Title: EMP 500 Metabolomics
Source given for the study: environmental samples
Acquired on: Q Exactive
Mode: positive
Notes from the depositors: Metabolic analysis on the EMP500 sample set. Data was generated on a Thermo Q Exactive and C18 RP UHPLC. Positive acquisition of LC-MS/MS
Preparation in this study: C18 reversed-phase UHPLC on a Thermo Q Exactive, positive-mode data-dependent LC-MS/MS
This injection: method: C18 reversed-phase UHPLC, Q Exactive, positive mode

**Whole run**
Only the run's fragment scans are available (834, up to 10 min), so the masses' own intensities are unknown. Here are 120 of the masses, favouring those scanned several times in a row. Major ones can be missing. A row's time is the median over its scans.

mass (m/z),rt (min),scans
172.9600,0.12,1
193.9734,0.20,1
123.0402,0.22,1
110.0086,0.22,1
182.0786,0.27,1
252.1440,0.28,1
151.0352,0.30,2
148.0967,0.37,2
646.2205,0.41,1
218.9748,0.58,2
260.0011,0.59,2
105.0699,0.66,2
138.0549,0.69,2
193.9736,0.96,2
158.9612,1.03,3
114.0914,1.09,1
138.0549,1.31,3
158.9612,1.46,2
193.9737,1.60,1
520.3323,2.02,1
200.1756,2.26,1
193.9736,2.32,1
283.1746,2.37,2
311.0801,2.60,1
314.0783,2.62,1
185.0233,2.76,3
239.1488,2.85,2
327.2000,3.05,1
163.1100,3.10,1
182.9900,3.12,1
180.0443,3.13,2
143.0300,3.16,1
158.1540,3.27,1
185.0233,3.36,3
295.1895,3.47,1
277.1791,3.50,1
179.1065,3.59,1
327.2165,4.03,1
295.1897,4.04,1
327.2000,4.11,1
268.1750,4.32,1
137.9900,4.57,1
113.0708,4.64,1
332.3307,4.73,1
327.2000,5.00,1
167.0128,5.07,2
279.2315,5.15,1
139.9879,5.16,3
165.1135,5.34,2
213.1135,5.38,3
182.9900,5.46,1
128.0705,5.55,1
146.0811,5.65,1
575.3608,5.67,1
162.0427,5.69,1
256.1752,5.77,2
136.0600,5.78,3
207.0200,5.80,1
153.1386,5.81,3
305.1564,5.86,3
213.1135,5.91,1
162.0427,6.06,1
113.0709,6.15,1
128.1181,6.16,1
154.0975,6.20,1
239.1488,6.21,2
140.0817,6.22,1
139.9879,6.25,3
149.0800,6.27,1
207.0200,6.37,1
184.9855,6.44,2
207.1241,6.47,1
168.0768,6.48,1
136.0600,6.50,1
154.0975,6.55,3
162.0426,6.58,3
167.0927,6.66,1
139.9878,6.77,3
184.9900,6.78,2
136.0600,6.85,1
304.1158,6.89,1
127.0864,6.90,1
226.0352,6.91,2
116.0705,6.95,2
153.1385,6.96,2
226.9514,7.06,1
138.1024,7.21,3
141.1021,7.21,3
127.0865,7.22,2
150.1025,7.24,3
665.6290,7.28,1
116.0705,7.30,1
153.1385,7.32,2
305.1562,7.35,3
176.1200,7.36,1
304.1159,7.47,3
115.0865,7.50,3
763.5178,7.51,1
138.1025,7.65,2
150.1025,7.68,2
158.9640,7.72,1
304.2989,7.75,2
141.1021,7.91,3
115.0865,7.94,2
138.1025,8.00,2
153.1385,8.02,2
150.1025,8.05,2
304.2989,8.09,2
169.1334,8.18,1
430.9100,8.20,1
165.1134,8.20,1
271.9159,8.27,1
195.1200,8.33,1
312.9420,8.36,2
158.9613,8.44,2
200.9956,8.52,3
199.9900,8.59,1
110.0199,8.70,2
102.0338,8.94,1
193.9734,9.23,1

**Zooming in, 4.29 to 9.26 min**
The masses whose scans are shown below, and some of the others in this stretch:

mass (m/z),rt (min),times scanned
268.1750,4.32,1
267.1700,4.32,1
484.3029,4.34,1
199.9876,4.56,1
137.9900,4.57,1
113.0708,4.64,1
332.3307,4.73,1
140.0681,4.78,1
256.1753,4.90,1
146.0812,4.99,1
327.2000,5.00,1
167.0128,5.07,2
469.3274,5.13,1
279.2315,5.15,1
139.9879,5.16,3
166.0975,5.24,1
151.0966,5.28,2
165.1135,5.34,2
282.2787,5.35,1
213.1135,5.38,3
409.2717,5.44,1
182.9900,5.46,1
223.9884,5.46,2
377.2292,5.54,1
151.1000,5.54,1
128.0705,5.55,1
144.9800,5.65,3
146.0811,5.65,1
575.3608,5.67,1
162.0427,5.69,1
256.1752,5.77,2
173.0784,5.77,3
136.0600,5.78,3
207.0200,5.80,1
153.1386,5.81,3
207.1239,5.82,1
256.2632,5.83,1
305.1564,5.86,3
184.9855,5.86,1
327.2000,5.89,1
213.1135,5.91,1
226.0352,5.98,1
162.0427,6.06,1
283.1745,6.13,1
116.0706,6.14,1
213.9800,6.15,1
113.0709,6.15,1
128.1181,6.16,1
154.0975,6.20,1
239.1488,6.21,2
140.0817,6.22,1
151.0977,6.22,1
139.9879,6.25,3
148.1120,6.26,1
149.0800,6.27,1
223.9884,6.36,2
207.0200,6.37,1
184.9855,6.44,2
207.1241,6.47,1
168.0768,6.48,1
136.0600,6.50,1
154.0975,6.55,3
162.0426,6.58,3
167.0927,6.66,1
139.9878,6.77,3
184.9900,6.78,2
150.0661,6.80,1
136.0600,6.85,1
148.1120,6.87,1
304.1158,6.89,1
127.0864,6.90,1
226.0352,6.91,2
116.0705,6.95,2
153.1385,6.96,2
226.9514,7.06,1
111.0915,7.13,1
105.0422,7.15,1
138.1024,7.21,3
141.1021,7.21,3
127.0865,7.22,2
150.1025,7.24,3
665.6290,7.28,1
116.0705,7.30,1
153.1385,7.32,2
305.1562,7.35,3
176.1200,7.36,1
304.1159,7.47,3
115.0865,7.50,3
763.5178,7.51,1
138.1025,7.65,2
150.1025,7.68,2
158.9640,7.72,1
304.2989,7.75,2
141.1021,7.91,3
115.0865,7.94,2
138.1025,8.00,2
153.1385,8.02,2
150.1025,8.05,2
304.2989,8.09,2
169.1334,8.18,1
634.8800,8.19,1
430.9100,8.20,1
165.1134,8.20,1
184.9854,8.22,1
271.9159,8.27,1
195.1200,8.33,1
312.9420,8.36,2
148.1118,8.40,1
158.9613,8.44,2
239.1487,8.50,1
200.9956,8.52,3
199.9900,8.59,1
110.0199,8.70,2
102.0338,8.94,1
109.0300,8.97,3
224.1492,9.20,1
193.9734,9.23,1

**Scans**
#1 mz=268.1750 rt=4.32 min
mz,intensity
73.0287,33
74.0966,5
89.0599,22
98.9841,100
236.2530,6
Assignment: Tentative composition C11H26NO6+. This spectrum alone may not be enough to confirm it. Much of the strong signal is not assigned to this ion.

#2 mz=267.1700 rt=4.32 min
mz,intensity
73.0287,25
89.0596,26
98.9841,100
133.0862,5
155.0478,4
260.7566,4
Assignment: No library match. Formula: undetermined. Fragments with one fitting formula: 133.0862 C6H13O3+, 89.0596 C4H9O2+, 73.0287 C3H5O2+. Possible markers: 89.0596 (polyethylene glycol unit).

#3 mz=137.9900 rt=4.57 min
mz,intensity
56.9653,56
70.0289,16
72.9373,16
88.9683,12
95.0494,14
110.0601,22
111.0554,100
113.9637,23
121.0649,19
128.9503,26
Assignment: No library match. Formula: undetermined.

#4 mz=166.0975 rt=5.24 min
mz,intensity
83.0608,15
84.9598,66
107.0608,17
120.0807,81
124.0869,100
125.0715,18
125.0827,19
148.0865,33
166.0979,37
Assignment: C8H12N3O+; most likely C8H11N3O as [M+H]+. No structure assigned. Confidence 0.73.
Peaks: 83.0608 C4H7N2+ (loss of C4H5NO); 107.0608 C6H7N2+ (loss of C2H5NO); 124.0869 C6H10N3+ (loss of C2H2O); 125.0715 C6H9N2O+ (loss of C2H3N); 148.0865 C8H10N3+ (loss of H2O); 166.0979 C8H12N3O+ (precursor)

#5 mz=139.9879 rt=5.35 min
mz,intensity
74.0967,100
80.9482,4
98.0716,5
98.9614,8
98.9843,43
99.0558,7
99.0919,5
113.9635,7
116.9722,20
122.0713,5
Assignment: Likely inorganic or metal-containing ion. A better scan would help confirm this. Confidence 0.75.

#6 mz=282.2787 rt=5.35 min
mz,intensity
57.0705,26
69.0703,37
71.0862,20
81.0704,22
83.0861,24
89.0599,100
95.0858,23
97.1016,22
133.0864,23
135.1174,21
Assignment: Composition C18H36NO+; not identified further. Confidence 1.00.
Peaks: 57.0705 C4H9+; 69.0703 C5H9+; 71.0862 C5H11+; 81.0704 C6H9+; 83.0861 C6H11+ (loss of C12H25NO); 95.0858 C7H11+ (loss of C11H25NO); 97.1016 C7H13+ (loss of C11H23NO); 135.1174 C10H15+

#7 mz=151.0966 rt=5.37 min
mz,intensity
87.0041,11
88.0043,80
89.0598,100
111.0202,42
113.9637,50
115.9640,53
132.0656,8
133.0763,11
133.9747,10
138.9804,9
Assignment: [M+H]+ of C6H14O4, probably Triethylene glycol, OCCOCCOCCO. Much of the strong signal is not assigned to this ion.

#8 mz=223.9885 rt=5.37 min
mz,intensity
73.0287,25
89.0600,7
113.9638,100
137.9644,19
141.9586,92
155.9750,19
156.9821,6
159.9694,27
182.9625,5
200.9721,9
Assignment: Likely inorganic or metal-containing ion. Confidence 0.80.

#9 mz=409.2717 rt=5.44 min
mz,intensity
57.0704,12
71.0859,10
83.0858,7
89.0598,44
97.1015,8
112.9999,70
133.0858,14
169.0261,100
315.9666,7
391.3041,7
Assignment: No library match. Candidate ion formulas, none certain: C20H42O6P+ 0.41. Fragments with one fitting formula: 97.1015 C7H13+, 89.0598 C4H9O2+, 83.0858 C6H11+, 71.0859 C5H11+, 57.0704 C4H9+. Possible markers: 89.0598 (polyethylene glycol unit).

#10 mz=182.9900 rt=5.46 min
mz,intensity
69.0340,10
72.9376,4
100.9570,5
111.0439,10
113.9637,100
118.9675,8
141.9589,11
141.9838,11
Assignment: Likely inorganic or metal-containing ion. A better scan would help confirm this. Confidence 0.76.

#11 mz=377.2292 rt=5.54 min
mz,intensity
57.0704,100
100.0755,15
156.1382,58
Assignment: Tentative composition C20H34NaO5+. Another ion of the same compound would help confirm this. Confidence 0.55.
Peaks: 57.0704 C4H9+

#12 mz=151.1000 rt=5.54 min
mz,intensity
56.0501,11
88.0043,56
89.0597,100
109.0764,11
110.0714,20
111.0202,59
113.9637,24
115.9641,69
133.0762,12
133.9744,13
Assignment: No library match. Formula: undetermined. Fragments with one fitting formula: 109.0764 C6H9N2+, 56.0501 C3H6N+.

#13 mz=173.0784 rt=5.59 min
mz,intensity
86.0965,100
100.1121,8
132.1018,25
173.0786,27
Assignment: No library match. Formula: undetermined.

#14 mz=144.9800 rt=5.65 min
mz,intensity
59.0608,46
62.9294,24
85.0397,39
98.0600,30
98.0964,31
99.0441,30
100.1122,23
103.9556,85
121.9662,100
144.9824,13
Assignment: Likely inorganic or metal-containing ion. A better scan would help confirm this. Confidence 0.78.

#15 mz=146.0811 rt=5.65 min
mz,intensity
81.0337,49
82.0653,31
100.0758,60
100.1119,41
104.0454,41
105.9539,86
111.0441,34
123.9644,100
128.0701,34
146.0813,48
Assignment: Tentative composition C6H12NO3+. Confidence 0.58.
Peaks: 81.0337 C5H5O+; 82.0653 C5H8N+ (loss of CH2O2 + H2O); 100.0758 C5H10NO+ (loss of CH2O2); 111.0441 C6H7O2+ (loss of H2O + NH3); 128.0701 C6H10NO2+ (loss of H2O); 146.0813 C6H12NO3+ (precursor)

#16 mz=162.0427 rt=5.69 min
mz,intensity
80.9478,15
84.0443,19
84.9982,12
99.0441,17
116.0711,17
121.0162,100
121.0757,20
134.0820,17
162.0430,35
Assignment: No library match. Formula: undetermined. Fragments with one fitting formula: 84.0443 C4H6NO+. Possible markers: 84.0443 (glutamate or glutamine fragment).

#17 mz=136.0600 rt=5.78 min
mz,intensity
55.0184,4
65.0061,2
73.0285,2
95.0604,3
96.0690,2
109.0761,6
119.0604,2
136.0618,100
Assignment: Tentative composition C4H10NO4+. A better scan would help confirm this.

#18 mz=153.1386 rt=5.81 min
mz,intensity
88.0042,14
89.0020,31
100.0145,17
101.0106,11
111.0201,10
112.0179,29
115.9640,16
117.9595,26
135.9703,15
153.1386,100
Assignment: Tentative composition C9H17N2+. A better scan would help confirm this. Much of the strong signal is not assigned to this ion.

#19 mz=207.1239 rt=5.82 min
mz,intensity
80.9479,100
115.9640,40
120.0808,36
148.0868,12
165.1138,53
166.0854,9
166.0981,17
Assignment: Tentative composition C10H15N4O+. Much of the strong signal is not assigned to this ion.

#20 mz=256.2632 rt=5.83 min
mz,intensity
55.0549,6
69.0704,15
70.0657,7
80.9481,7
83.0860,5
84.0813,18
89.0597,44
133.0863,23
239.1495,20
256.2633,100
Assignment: Composition C16H34NO+; not identified further. A better scan would help confirm this.

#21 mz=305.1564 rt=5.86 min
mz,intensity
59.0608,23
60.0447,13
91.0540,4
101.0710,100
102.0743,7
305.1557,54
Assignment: Tentative composition C12H26NaO7+. Another ion of the same compound would help confirm this. Much of the strong signal is not assigned to this ion.

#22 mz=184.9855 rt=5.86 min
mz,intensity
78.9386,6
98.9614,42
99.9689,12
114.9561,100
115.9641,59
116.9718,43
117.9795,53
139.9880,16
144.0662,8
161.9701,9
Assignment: Likely inorganic or metal-containing ion. Confidence 0.80.

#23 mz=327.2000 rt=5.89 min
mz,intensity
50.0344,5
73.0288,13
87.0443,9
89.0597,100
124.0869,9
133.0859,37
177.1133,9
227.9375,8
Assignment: [M+H]+ of C14H30O8, probably heptaethylene glycol, OCCOCCOCCOCCOCCOCCOCCO. Confidence 0.72. Likely class: Organooxygen compounds.
Ranked candidates for C14H30O8 [M+H]+: heptaethylene glycol, OCCOCCOCCOCCOCCOCCOCCO (0.72); none of these (0.28)
Peaks: 73.0288 C3H5O2+; 87.0443 C4H7O2+; 89.0597 C4H9O2+; 133.0859 C6H13O3+ (loss of C8H18O5); 177.1133 C8H17O4+ (loss of C6H14O4)

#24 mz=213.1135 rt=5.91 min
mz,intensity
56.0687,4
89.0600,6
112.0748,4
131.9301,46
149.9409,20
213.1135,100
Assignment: Likely inorganic or metal-containing ion. A better scan would help confirm this. Confidence 0.78.

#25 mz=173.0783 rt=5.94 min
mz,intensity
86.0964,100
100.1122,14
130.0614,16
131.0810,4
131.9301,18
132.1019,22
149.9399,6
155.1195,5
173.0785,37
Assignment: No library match. Formula: undetermined.

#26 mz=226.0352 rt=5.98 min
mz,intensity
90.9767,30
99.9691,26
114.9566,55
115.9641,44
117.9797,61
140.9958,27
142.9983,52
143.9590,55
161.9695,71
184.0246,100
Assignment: Likely inorganic or metal-containing ion. Confidence 0.80.

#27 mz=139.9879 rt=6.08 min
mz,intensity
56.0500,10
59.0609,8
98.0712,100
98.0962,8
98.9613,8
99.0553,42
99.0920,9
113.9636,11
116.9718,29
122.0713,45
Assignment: Likely inorganic or metal-containing ion. A better scan would help confirm this. Confidence 0.78.

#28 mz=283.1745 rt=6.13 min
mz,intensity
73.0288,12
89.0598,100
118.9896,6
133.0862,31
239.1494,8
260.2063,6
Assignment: [M+H]+ of C12H26O7; best candidate, uncertain: Hexaethylene glycol, OCCOCCOCCOCCOCCOCCO. Confidence 0.59.
Ranked candidates for C12H26O7 [M+H]+: Hexaethylene glycol, OCCOCCOCCOCCOCCOCCO (0.59); none of these (0.41)
Peaks: 73.0288 C3H5O2+; 89.0598 C4H9O2+ (loss of C8H18O5); 133.0862 C6H13O3+ (loss of C6H14O4); 239.1494 C10H23O6+ (loss of C2H4O)

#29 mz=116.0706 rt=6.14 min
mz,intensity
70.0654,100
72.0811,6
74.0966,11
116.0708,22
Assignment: [M+H]+ of C5H9NO2, probably Proline, O=C(O)C1CCCN1. Confidence 0.78. Likely class: Carboxylic acids and derivatives.
Ranked candidates for C5H9NO2 [M+H]+: Proline, O=C(O)C1CCCN1 (0.78); 2-(prop-1-enylamino)acetic acid, CC=CNCC(=O)O (0.03); none of these (0.19)
Peaks: 70.0654 C4H8N+ pyrrolinium (proline/pyrrolidine immonium); 72.0811 C4H10N+ (loss of CO2); 116.0708 C5H10NO2+ (precursor)

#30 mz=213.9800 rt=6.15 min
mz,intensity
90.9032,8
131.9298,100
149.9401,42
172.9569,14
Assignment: Likely inorganic or metal-containing ion. Confidence 0.80.

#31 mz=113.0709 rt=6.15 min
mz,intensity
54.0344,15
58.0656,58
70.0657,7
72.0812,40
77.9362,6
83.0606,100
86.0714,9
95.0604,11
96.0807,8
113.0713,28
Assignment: C5H9N2O+; most likely C5H8N2O as [M+H]+. No structure assigned. Confidence 0.85.
Ranked candidates for C5H8N2O [M+H]+: 2H-pyrimidin-1-ylmethanol, OCN1C=CC=NC1 (0.27); none of these (0.73)
Peaks: 54.0344 C3H4N+ (loss of C2H5NO); 58.0656 C3H8N+ (loss of C2HNO); 70.0657 C4H8N+ (loss of HNCO); 83.0606 C4H7N2+ (loss of CH2O); 95.0604 C5H7N2+ (loss of H2O); 113.0713 C5H9N2O+ (precursor)

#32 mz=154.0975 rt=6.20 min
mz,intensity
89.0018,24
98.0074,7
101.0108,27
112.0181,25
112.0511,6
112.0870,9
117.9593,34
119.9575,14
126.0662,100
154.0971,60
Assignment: C7H12N3O+; most likely C7H11N3O as [M+H]+. No structure assigned.

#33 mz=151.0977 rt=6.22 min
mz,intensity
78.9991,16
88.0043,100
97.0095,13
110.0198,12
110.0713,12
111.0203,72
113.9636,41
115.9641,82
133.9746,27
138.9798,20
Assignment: Tentative composition C7H11N4+. Much of the strong signal is not assigned to this ion.

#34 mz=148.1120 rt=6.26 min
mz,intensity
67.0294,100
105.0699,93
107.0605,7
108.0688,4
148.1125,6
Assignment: Tentative composition C10H14N+.

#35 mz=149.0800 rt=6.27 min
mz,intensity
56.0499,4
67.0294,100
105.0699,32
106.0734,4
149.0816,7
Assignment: C7H9N4+; most likely C7H8N4 as [M+H]+. No structure assigned. Confidence 0.82.
Peaks: 56.0499 C3H6N+ (loss of C4H3N3); 67.0294 C3H3N2+ (loss of C4H6N2); 149.0816 C7H9N4+ (precursor)

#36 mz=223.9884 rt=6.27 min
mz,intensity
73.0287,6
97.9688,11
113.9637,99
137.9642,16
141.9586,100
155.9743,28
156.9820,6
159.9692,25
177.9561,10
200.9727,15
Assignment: Likely inorganic or metal-containing ion. Confidence 0.80.

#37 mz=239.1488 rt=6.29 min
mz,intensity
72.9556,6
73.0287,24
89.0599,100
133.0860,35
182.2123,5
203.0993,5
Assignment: [M+H]+ of C10H22O6, probably pentaethylene glycol, OCCOCCOCCOCCOCCO. Confidence 0.89. Likely class: Organooxygen compounds.
Ranked candidates for C10H22O6 [M+H]+: pentaethylene glycol, OCCOCCOCCOCCOCCO (0.89); none of these (0.11)
Peaks: 73.0287 C3H5O2+; 89.0599 C4H9O2+ (loss of C6H14O4); 133.0860 C6H13O3+ (loss of C4H10O3)

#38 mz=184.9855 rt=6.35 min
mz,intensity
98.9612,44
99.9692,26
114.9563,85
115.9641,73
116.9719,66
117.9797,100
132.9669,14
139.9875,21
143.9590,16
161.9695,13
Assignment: Likely inorganic or metal-containing ion. Confidence 0.80.

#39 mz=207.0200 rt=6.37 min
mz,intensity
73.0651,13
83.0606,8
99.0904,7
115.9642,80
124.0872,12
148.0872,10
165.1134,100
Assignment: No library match. Formula: undetermined.

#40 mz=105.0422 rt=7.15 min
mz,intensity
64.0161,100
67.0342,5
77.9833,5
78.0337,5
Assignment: Tentative composition C4H6N2Na+. Confidence 0.77.
Peaks: 64.0161 C2H3NNa+ (loss of C2H3N)

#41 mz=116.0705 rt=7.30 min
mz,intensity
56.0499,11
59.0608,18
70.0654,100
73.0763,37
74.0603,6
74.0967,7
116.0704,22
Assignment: [M+H]+ of C5H9NO2; best candidate, uncertain: Proline, O=C(O)C1CCCN1. Confidence 0.69. Likely class: Carboxylic acids and derivatives.
Ranked candidates for C5H9NO2 [M+H]+: Proline, O=C(O)C1CCCN1 (0.69); none of these (0.31)
Peaks: 56.0499 C3H6N+ (loss of C2H4O2); 70.0654 C4H8N+ (loss of CH2O2); 74.0603 C3H8NO+ (loss of C2H2O); 116.0704 C5H10NO2+ (precursor)

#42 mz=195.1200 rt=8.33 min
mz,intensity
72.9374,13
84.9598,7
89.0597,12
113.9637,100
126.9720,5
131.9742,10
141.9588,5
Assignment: Likely inorganic or metal-containing ion. Confidence 0.80.

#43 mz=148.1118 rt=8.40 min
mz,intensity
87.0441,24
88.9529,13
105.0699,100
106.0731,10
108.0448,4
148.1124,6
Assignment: Composition C10H14N+; not identified further. Confidence 0.98.
Peaks: 105.0699 C8H9+ (loss of C2H5N); 148.1124 C10H14N+ (precursor)

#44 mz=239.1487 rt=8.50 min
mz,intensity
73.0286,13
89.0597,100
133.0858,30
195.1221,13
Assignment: Composition C10H23O6+; not identified further. Confidence 1.00. Likely class: Organooxygen compounds. Possibly formed in the source.
Peaks: 73.0286 C3H5O2+; 89.0597 C4H9O2+ (loss of C6H14O4); 133.0858 C6H13O3+ (loss of C4H10O3); 195.1221 C8H19O5+ (loss of C2H4O)

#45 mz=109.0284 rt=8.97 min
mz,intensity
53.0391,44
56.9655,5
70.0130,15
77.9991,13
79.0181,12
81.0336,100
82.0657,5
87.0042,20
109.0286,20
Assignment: Composition C6H5O2+; not identified further. Confidence 1.00.
Ranked candidates for C6H4O2 [M+H]+: 1,4-benzoquinone, O=C1C=CC(=O)C=C1 (0.24); hex-2-en-4-ynedial, O=CC#CC=CC=O (0.21); 1,2-Benzoquinone, O=C1C=CC=CC1=O (0.06); none of these (0.49)
Peaks: 53.0391 C4H5+ (loss of C2O2); 79.0181 C5H3O+ (loss of CH2O); 81.0336 C5H5O+ (loss of CO); 109.0286 C6H5O2+ (precursor)

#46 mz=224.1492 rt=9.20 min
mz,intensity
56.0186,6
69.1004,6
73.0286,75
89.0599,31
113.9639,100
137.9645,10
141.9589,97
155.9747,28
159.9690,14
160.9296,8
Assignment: Tentative composition C9H22NO5+. Much of the strong signal is not assigned to this ion.

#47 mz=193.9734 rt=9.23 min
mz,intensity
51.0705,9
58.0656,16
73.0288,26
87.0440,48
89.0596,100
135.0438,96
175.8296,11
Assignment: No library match. Formula: undetermined.

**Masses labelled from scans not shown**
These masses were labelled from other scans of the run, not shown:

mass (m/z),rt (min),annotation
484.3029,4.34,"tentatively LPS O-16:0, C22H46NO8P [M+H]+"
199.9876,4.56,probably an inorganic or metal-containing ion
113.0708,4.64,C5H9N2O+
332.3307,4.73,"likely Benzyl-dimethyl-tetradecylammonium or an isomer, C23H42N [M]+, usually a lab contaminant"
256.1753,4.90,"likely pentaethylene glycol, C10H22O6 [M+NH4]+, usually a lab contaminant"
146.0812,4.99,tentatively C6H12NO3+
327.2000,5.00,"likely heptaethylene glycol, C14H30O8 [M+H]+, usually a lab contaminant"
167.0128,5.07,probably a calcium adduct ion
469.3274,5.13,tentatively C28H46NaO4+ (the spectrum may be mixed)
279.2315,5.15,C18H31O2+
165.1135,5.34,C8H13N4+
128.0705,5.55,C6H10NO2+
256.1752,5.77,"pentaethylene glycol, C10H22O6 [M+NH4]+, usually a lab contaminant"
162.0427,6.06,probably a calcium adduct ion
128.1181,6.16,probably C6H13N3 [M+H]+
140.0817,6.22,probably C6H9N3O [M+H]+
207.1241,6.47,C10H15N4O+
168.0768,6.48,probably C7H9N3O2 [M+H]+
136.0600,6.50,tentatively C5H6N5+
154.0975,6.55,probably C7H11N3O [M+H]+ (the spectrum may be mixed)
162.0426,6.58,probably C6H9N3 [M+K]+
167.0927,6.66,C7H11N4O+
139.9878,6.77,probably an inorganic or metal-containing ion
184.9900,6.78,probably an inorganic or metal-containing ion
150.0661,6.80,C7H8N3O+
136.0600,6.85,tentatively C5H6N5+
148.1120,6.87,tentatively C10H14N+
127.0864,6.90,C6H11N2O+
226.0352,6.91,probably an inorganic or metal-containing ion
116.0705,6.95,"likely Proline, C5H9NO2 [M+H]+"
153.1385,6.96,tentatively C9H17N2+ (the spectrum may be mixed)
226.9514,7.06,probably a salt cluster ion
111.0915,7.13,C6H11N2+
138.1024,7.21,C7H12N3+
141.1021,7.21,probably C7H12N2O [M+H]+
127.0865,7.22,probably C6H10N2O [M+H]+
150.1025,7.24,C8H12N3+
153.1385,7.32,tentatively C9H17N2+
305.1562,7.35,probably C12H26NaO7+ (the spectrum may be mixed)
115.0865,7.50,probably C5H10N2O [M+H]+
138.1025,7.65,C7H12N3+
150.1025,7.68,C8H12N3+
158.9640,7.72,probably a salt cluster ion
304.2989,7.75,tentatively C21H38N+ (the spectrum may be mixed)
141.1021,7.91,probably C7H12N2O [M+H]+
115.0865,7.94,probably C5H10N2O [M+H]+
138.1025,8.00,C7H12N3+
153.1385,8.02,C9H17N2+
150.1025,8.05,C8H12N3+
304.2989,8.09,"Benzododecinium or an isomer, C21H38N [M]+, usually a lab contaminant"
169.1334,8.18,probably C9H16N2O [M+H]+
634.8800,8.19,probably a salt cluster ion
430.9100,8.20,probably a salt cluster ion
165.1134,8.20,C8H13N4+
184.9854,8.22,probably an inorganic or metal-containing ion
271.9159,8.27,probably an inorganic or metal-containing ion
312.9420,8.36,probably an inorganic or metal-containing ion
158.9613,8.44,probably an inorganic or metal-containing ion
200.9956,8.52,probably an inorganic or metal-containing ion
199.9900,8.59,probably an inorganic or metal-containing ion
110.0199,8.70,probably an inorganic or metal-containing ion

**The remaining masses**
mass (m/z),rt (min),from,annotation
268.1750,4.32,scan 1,tentatively C11H26NO6+ (the spectrum may be mixed)
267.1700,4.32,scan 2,unknown
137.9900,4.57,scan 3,unknown
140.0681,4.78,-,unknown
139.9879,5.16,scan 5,probably an inorganic or metal-containing ion
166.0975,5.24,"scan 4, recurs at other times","probably C8H11N3O [M+H]+ (perhaps background, or a peak's tail)"
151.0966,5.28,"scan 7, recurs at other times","likely Triethylene glycol, C6H14O4 [M+H]+ (the spectrum may be mixed), usually a lab contaminant (perhaps background, or a peak's tail)"
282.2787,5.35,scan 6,C18H36NO+
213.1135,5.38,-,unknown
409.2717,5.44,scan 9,unknown
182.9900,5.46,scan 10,probably an inorganic or metal-containing ion
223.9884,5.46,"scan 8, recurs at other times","probably an inorganic or metal-containing ion (perhaps background, or a peak's tail)"
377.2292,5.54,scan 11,tentatively C20H34NaO5+
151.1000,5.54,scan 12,unknown
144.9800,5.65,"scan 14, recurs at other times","probably an inorganic or metal-containing ion (perhaps background, or a peak's tail)"
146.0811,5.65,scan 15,tentatively C6H12NO3+
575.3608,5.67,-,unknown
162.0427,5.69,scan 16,unknown
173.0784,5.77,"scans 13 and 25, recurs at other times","unknown (perhaps background, or a peak's tail)"
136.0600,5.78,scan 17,tentatively C4H10NO4+
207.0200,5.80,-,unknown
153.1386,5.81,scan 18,tentatively C9H17N2+ (the spectrum may be mixed)
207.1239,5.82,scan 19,tentatively C10H15N4O+ (the spectrum may be mixed)
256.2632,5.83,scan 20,probably C16H34NO+
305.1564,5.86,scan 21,tentatively C12H26NaO7+ (the spectrum may be mixed)
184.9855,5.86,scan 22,probably an inorganic or metal-containing ion
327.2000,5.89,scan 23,"likely heptaethylene glycol, C14H30O8 [M+H]+, usually a lab contaminant"
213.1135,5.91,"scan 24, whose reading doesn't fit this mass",unknown
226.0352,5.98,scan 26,probably an inorganic or metal-containing ion
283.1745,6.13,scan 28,"tentatively Hexaethylene glycol, C12H26O7 [M+H]+, usually a lab contaminant"
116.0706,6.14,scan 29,"likely Proline, C5H9NO2 [M+H]+"
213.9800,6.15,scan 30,probably an inorganic or metal-containing ion
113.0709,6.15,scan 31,probably C5H8N2O [M+H]+
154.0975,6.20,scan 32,probably C7H11N3O [M+H]+
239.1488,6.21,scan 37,"likely pentaethylene glycol, C10H22O6 [M+H]+, usually a lab contaminant"
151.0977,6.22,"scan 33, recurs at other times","tentatively C7H11N4+ (the spectrum may be mixed) (perhaps background, or a peak's tail)"
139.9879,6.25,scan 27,probably an inorganic or metal-containing ion
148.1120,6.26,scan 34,tentatively C10H14N+
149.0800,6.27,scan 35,probably C7H8N4 [M+H]+
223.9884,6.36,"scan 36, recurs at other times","probably an inorganic or metal-containing ion (perhaps background, or a peak's tail)"
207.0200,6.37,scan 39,unknown
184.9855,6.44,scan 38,probably an inorganic or metal-containing ion
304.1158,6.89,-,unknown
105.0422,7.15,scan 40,tentatively C4H6N2Na+
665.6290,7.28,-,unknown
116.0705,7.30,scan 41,"tentatively Proline, C5H9NO2 [M+H]+"
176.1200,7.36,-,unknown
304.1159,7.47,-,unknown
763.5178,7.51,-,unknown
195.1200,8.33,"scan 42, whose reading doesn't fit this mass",unknown
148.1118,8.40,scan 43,C10H14N+
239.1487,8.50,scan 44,C10H23O6+
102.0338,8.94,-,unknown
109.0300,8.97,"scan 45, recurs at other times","C6H5O2+ (perhaps background, or a peak's tail)"
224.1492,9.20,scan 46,tentatively C9H22NO5+ (the spectrum may be mixed)
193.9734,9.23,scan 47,unknown